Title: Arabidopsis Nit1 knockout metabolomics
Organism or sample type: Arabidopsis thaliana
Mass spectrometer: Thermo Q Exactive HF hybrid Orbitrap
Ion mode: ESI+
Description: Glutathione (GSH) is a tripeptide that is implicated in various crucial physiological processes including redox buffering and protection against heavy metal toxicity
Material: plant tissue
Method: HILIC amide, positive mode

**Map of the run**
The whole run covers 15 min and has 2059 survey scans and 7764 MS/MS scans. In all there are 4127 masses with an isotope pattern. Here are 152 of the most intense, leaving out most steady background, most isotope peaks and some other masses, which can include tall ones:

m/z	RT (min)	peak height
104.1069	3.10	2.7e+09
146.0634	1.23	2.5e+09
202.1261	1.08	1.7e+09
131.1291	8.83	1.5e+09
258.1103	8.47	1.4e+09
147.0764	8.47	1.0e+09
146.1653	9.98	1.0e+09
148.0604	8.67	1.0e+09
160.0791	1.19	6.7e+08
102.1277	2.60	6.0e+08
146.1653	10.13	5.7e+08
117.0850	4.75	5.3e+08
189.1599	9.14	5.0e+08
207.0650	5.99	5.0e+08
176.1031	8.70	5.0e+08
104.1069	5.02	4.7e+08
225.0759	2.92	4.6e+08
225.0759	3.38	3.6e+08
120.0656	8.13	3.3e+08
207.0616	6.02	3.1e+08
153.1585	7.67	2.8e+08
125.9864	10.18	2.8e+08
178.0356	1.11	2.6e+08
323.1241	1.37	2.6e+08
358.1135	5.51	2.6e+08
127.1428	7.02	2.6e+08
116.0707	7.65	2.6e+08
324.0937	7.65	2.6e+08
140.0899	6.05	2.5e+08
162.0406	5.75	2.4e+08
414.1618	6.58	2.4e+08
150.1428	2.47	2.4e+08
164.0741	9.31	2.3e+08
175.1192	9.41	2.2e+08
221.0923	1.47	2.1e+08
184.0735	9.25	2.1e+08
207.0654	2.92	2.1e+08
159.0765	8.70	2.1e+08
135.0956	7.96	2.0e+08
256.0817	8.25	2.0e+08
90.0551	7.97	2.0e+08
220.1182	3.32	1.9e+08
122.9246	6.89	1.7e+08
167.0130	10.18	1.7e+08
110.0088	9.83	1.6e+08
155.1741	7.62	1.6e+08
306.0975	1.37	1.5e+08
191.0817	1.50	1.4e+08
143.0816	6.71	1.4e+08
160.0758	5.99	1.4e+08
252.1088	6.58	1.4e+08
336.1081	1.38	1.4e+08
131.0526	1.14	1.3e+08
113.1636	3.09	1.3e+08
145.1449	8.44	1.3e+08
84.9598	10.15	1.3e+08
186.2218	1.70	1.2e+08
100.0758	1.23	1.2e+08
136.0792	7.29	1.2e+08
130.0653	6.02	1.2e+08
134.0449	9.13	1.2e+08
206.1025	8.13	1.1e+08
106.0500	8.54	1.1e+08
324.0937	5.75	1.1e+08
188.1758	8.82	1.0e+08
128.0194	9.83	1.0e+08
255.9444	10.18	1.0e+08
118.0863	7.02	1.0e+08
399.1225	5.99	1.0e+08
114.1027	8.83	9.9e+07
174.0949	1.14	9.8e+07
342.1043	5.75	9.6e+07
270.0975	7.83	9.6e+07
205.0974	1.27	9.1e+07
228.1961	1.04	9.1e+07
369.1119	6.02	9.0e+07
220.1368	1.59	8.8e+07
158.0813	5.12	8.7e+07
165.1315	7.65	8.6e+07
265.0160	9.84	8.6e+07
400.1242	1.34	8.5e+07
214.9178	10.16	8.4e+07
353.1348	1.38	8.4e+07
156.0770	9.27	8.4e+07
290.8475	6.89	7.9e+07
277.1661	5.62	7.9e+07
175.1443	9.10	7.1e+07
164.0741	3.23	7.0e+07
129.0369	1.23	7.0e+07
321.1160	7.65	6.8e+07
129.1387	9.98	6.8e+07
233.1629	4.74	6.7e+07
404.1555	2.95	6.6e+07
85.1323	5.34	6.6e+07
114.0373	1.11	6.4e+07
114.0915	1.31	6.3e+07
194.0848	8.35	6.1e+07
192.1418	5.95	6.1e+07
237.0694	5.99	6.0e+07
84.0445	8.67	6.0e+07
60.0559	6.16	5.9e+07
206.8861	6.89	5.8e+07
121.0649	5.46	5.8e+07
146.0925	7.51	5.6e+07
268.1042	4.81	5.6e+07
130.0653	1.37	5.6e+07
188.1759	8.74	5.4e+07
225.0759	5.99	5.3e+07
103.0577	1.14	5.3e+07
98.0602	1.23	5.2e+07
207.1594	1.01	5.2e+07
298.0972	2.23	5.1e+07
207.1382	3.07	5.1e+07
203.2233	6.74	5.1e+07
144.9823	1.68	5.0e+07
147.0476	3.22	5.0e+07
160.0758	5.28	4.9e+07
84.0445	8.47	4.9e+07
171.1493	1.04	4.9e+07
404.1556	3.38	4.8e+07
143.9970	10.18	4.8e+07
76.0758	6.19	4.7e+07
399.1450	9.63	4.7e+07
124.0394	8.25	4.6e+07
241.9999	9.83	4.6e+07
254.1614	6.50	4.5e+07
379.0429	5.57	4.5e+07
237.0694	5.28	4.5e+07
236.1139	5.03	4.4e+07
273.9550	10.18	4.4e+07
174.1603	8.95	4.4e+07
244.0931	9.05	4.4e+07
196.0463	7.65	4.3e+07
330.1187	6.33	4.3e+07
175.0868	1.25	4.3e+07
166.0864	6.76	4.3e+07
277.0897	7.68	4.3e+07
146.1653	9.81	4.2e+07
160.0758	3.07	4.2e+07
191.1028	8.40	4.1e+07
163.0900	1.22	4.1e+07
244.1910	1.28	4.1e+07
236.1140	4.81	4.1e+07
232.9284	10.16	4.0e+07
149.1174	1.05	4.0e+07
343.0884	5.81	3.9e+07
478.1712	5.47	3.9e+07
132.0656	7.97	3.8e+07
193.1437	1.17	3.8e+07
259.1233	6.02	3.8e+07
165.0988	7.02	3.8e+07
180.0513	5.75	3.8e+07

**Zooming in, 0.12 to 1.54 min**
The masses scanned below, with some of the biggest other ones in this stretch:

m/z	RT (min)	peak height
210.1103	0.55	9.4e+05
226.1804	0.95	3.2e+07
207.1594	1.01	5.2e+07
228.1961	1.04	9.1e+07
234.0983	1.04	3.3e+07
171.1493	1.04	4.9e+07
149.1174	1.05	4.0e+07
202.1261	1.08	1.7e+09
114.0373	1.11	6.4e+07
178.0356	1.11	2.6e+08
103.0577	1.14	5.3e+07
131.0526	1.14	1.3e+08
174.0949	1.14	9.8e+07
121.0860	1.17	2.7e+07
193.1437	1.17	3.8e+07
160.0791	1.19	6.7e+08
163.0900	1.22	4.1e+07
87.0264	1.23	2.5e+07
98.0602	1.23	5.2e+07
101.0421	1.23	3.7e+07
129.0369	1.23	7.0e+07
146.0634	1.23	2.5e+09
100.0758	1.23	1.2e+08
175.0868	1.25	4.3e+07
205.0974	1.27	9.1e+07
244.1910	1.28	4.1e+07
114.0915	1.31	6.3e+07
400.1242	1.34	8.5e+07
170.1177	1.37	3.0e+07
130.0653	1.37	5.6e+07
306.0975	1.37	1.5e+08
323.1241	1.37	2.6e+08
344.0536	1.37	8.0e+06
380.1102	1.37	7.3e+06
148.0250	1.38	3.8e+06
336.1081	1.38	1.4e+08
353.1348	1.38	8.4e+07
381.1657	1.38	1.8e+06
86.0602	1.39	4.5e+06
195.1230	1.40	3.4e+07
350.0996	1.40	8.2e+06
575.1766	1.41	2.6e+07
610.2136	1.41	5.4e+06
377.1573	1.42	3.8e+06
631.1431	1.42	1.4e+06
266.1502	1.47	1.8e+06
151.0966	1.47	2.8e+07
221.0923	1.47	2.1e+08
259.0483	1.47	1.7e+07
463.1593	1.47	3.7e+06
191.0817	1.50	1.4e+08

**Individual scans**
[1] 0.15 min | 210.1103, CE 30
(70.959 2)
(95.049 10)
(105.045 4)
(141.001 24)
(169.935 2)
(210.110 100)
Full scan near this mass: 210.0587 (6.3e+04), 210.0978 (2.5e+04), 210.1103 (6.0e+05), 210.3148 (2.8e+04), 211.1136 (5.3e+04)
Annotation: The ion is C9H17NNaO3+. This ion alone may not settle the call.

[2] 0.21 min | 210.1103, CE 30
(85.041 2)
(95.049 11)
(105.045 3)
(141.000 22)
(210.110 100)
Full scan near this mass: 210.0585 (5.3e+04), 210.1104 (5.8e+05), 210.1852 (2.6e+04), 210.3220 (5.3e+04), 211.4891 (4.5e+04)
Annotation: The ion is C9H17NNaO3+. This ion alone may not settle the call.

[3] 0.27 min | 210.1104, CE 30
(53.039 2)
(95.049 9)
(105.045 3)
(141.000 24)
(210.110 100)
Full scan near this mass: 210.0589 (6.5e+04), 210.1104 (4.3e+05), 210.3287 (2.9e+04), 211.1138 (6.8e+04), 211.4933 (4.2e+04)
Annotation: The ion is C9H17NNaO3+. This ion alone may not settle the call.

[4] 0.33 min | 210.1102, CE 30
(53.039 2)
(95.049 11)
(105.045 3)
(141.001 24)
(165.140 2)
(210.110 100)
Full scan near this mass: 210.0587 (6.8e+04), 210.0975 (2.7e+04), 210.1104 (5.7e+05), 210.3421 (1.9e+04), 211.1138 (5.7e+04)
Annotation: The ion is C9H17NNaO3+. This ion alone may not settle the call.

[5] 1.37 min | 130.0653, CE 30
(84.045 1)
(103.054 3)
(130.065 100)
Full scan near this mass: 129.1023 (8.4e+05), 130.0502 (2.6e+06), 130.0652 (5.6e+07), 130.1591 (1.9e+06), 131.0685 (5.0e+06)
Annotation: The ion is C9H8N+. A better scan would help confirm this. Estimated probability 0.98.
Peaks:
- 130.065 C9H8N+ precursor
- 103.054 C8H7+

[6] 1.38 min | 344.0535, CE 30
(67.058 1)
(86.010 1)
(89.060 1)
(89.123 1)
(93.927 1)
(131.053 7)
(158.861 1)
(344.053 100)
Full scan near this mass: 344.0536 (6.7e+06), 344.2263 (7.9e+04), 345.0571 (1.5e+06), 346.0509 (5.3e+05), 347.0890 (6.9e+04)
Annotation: The ion is C15H15KNO6+. This ion alone may not settle the call.

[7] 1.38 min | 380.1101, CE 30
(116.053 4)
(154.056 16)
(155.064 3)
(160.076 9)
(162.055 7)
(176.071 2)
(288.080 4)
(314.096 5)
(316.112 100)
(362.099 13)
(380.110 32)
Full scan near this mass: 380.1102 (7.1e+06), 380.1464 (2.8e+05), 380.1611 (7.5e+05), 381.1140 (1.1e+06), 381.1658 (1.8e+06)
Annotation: C17H22N3O3S2+; most likely C17H21N3O3S2 as [M+H]+. No structure assigned. Estimated probability 0.83.
Peaks:
- 380.110 C17H22N3O3S2+ precursor
- 362.099 C17H20N3O2S2+
- 316.112 C16H18N3O2S+
- 314.096 C16H16N3O2S+
- 288.080 C14H14N3O2S+
- 162.055 C9H8NO2+
- 160.076 C10H10NO+
- 154.056 C7H10N2S+•
- 116.053 C5H10NS+

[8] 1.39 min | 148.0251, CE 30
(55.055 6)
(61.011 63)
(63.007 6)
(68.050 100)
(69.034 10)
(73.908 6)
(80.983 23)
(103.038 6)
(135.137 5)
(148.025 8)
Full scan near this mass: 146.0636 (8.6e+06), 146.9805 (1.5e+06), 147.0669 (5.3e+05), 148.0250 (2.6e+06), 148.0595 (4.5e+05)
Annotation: C5H10NS2+; most likely C5H9NS2 as [M+H]+. No structure assigned. Estimated probability 0.81.
Structure candidates for C5H9NS2 [M+H]+, most likely first:
- CSSC(C)CC#N (in silico), p=0.05
- CSSCCCC#N (in silico), p=0.05
- CSSC(C)(C)C#N (in silico), p=0.03
- other, p=0.87
Peaks:
- 148.025 C5H10NS2+ precursor
- 80.983 CH5S2+
- 68.050 C4H6N+
- 61.011 C2H5S+
- 55.055 C4H7+

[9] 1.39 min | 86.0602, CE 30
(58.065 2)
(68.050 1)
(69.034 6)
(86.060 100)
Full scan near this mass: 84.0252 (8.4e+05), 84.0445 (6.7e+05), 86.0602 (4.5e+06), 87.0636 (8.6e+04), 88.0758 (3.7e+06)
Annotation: Tentatively 2-Pyrrolidinone, OC1=NCCC1 or a related isomer (C4H7NO, [M+H]+). Estimated probability 0.66.
Structure candidates, most likely first:
- 2-Pyrrolidinone, OC1=NCCC1 as [M+H]+, p=0.33
- gamma-Aminobutyric acid, NCCCC(=O)O as [M+H-H2O]+, p=0.05
- other, p=0.62
Peaks:
- 86.060 C4H8NO+ precursor
- 69.034 C4H5O+
- 68.050 C4H6N+
- 58.065 C3H8N+

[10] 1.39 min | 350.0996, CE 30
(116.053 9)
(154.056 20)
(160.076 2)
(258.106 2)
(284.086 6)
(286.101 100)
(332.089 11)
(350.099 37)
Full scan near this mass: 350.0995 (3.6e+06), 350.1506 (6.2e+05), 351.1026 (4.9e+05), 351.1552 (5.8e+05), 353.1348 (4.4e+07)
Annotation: C16H20N3O2S2+; most likely C16H19N3O2S2 as [M+H]+. No structure assigned. Estimated probability 0.88.
Peaks:
- 350.099 C16H20N3O2S2+ precursor
- 332.089 C16H18N3OS2+
- 286.101 C15H16N3OS+
- 284.086 C15H14N3OS+
- 154.056 C7H10N2S+•
- 116.053 C5H10NS+

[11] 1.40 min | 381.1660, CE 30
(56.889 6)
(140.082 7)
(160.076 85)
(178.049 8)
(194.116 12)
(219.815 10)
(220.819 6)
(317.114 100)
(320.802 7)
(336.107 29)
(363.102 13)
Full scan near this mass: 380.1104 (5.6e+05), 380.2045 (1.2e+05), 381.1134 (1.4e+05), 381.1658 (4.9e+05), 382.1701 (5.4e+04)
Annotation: Best ion formula, uncertain: C18H25N2O7+. A better scan would help confirm this. Estimated probability 0.75.
Peaks:
- 336.107 C16H18NO7+
- 317.114 C16H17N2O5+
- 160.076 C10H10NO+

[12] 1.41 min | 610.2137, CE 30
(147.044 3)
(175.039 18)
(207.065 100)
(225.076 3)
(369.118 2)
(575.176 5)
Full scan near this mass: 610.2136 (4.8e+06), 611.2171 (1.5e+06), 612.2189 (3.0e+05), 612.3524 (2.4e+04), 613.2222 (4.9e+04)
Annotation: [M+NH4]+ of C28H32O14: Disinapoyl Hexoside, COc1cc(C=CC(=O)OC2OC(CO)C(O)C(O)C2OC(=O)C=Cc2cc(OC)c(O)c(OC)c2)cc(OC)c1O, or an isomer much like it. Estimated probability 0.96. Class: Cinnamic acids and derivatives.
Structure candidates for C28H32O14 [M+NH4]+, most likely first:
- Disinapoyl Hexoside, COc1cc(C=CC(=O)OC2OC(CO)C(O)C(O)C2OC(=O)C=Cc2cc(OC)c(O)c(OC)c2)cc(OC)c1O, p=0.25
- COc1cc(C=CC(=O)OC2OC(CO)C(O)C(OC(=O)C=Cc3cc(OC)c(O)c(OC)c3)C2O)cc(OC)c1O, p=0.17
- COc1cc(C=CC(=O)OCC2OC(O)C(O)C(OC(=O)C=Cc3cc(OC)c(O)c(OC)c3)C2O)cc(OC)c1O (in silico), p=0.04
- COc1cc(C=CC(=O)OCC2OC(OC(=O)C=Cc3cc(OC)c(O)c(OC)c3)C(O)C(O)C2O)cc(OC)c1O, p=0.03
- other, p=0.51
Peaks:
- 575.176 C28H31O13+
- 207.065 C11H11O4+
- 175.039 C10H7O3+

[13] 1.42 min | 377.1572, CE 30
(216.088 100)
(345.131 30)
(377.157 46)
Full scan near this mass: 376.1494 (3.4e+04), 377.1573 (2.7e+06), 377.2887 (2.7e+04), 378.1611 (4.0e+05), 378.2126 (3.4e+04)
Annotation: [M+H]+ of C16H20N6O5, probably COC(=O)NC(CCc1c(C)nc2n(C)c3nc[nH]c3c(=O)n12)C(=O)OC. Estimated probability 0.74.
Structure candidates for C16H20N6O5 [M+H]+, most likely first:
- COC(=O)NC(CCc1c(C)nc2n(C)c3nc[nH]c3c(=O)n12)C(=O)OC, p=0.74
- other, p=0.26
Peaks:
- 377.157 C16H21N6O5+ precursor
- 345.131 C15H17N6O4+
- 216.088 C10H10N5O+

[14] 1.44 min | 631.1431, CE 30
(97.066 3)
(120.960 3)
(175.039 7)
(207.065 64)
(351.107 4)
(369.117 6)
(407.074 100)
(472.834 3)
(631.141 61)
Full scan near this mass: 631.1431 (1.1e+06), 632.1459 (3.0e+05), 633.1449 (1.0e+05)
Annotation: Elutes with scan 12, and together they fit one molecule, C28H32O14, as [M+NH4]+ there and [M+K]+ here. Tentatively Disinapoyl Hexoside, COc1cc(C=CC(=O)OC2OC(CO)C(O)C(O)C2OC(=O)C=Cc2cc(OC)c(O)c(OC)c2)cc(OC)c1O or a related isomer (C28H32O14, [M+K]+). Estimated probability 0.50.
Peaks:
- 631.141 C28H32KO14+ precursor
- 407.074 C17H20KO9+
- 207.065 C11H11O4+
- 175.039 C10H7O3+

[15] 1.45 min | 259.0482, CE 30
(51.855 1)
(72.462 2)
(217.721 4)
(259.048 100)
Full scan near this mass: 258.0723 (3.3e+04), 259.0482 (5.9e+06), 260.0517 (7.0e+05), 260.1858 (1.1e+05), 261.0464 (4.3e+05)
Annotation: The ion is C11H12KN2O3+. This ion alone may not settle the call.

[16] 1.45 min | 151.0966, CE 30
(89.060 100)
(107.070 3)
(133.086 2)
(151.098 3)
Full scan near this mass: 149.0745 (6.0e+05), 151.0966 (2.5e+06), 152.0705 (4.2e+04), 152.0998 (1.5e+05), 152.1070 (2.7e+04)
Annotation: [M+H]+ of C6H14O4, probably Triethylene glycol, OCCOCCOCCO. Estimated probability 0.73. Class: Organooxygen compounds.
Structure candidates for C6H14O4 [M+H]+, most likely first:
- Triethylene glycol, OCCOCCOCCO, p=0.73
- other, p=0.27
Peaks:
- 151.098 C6H15O4+ precursor
- 89.060 C4H9O2+

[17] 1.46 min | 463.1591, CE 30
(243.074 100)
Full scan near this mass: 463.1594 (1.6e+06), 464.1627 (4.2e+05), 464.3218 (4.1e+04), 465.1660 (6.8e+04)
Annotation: Elutes with scan 15, and the two masses fit one molecule, C11H12N2O3, as [M+K]+ there and [2M+Na]+ here. The ion is then C22H24N4NaO6+.
Peaks:
- 243.074 C11H12N2NaO3+

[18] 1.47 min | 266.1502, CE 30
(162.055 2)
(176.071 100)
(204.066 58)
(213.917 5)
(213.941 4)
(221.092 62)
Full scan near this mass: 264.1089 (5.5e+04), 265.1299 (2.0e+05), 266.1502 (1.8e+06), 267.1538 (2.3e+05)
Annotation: Best ion formula, uncertain: C13H20N3O3+. Estimated probability 0.65.
Peaks:
- 221.092 C11H13N2O3+
- 176.071 C10H10NO2+

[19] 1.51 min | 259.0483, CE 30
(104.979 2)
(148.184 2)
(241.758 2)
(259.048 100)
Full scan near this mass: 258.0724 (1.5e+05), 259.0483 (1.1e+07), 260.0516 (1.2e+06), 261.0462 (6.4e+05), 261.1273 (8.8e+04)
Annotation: The ion is C11H12KN2O3+. This ion alone may not settle the call.

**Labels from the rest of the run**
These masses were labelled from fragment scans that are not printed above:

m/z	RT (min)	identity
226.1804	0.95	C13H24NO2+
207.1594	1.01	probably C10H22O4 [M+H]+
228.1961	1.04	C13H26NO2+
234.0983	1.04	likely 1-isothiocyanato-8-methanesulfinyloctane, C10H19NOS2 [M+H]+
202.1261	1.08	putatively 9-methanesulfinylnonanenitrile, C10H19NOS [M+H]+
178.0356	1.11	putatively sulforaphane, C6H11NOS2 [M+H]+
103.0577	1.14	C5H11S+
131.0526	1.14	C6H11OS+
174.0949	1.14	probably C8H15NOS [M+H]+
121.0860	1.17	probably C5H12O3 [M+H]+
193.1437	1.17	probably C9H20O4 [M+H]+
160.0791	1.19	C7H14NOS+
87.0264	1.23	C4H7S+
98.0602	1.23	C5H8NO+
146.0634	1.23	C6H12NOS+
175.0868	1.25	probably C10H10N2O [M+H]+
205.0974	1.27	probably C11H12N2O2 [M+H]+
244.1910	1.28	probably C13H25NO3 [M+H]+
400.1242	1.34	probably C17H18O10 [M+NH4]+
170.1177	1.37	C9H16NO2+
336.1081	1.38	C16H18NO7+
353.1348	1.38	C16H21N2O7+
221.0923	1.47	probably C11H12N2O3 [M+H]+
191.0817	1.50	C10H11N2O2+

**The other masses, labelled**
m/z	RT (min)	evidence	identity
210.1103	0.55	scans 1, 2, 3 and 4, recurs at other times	probably C9H17NNaO3+ (perhaps background, or a peak's tail)
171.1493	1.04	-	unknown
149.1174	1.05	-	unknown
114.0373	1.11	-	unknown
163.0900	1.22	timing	probably [M+NH4]+ of the molecule that gives 146.0634 (C6H11NOS)
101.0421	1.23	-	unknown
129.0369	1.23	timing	probably [M+H-NH3]+ of the molecule that gives 146.0634 (C6H11NOS)
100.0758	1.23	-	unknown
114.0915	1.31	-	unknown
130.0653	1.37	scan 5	probably C9H8N+
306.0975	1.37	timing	probably [M+H]+ of the molecule that gives 344.0536 (C15H15NO6)
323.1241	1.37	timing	probably [M+NH4]+ of the molecule that gives 344.0536 (C15H15NO6)
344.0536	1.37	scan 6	probably C15H15KNO6+, which with 306.0975 and 323.1241 fits [M+K]+ of C15H15NO6
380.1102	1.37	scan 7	probably C17H21N3O3S2 [M+H]+
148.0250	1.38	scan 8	probably C5H9NS2 [M+H]+
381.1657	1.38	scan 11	tentatively C18H25N2O7+
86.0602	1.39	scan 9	tentatively 2-Pyrrolidinone or an isomer, C4H7NO [M+H]+
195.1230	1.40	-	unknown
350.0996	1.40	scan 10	probably C16H19N3O2S2 [M+H]+
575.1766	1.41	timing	probably [M+H-H2O]+ of the molecule that gives 610.2136 (Disinapoyl Hexoside or an isomer)
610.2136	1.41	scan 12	Disinapoyl Hexoside or an isomer, C28H32O14 [M+NH4]+
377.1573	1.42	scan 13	likely COC(=O)NC(CCc1c(C)nc2n(C)c3nc[nH]c3c(=O)n12)C(=O)OC, C16H20N6O5 [M+H]+
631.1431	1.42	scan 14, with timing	probably [M+K]+ of the molecule that gives 610.2136 (Disinapoyl Hexoside or an isomer)
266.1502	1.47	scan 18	tentatively C13H20N3O3+
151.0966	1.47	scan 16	likely Triethylene glycol, C6H14O4 [M+H]+, usually a lab contaminant
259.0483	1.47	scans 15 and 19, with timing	probably [M+K]+ of the molecule that gives 221.0923 (C11H12N2O3)
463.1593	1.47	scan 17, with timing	probably [2M+Na]+ of the molecule that gives 221.0923 (C11H12N2O3)

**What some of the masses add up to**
- At 1.23 min, 3 masses probably come from one molecule, C6H11NOS: 146.0634 [M+H]+, 163.0900 [M+NH4]+ and 129.0369 [M+H-NH3]+.
- At 1.37 min, 3 masses probably come from one molecule, C15H15NO6: 344.0536 [M+K]+, 306.0975 [M+H]+ and 323.1241 [M+NH4]+.
- At 1.41 min, 3 masses probably come from one molecule, Disinapoyl Hexoside or an isomer (C28H32O14): 610.2136 [M+NH4]+, 631.1431 [M+K]+ and 575.1766 [M+H-H2O]+.
- At 1.47 min, 3 masses probably come from one molecule, C11H12N2O3: 221.0923 [M+H]+, 259.0483 [M+K]+ and 463.1593 [2M+Na]+.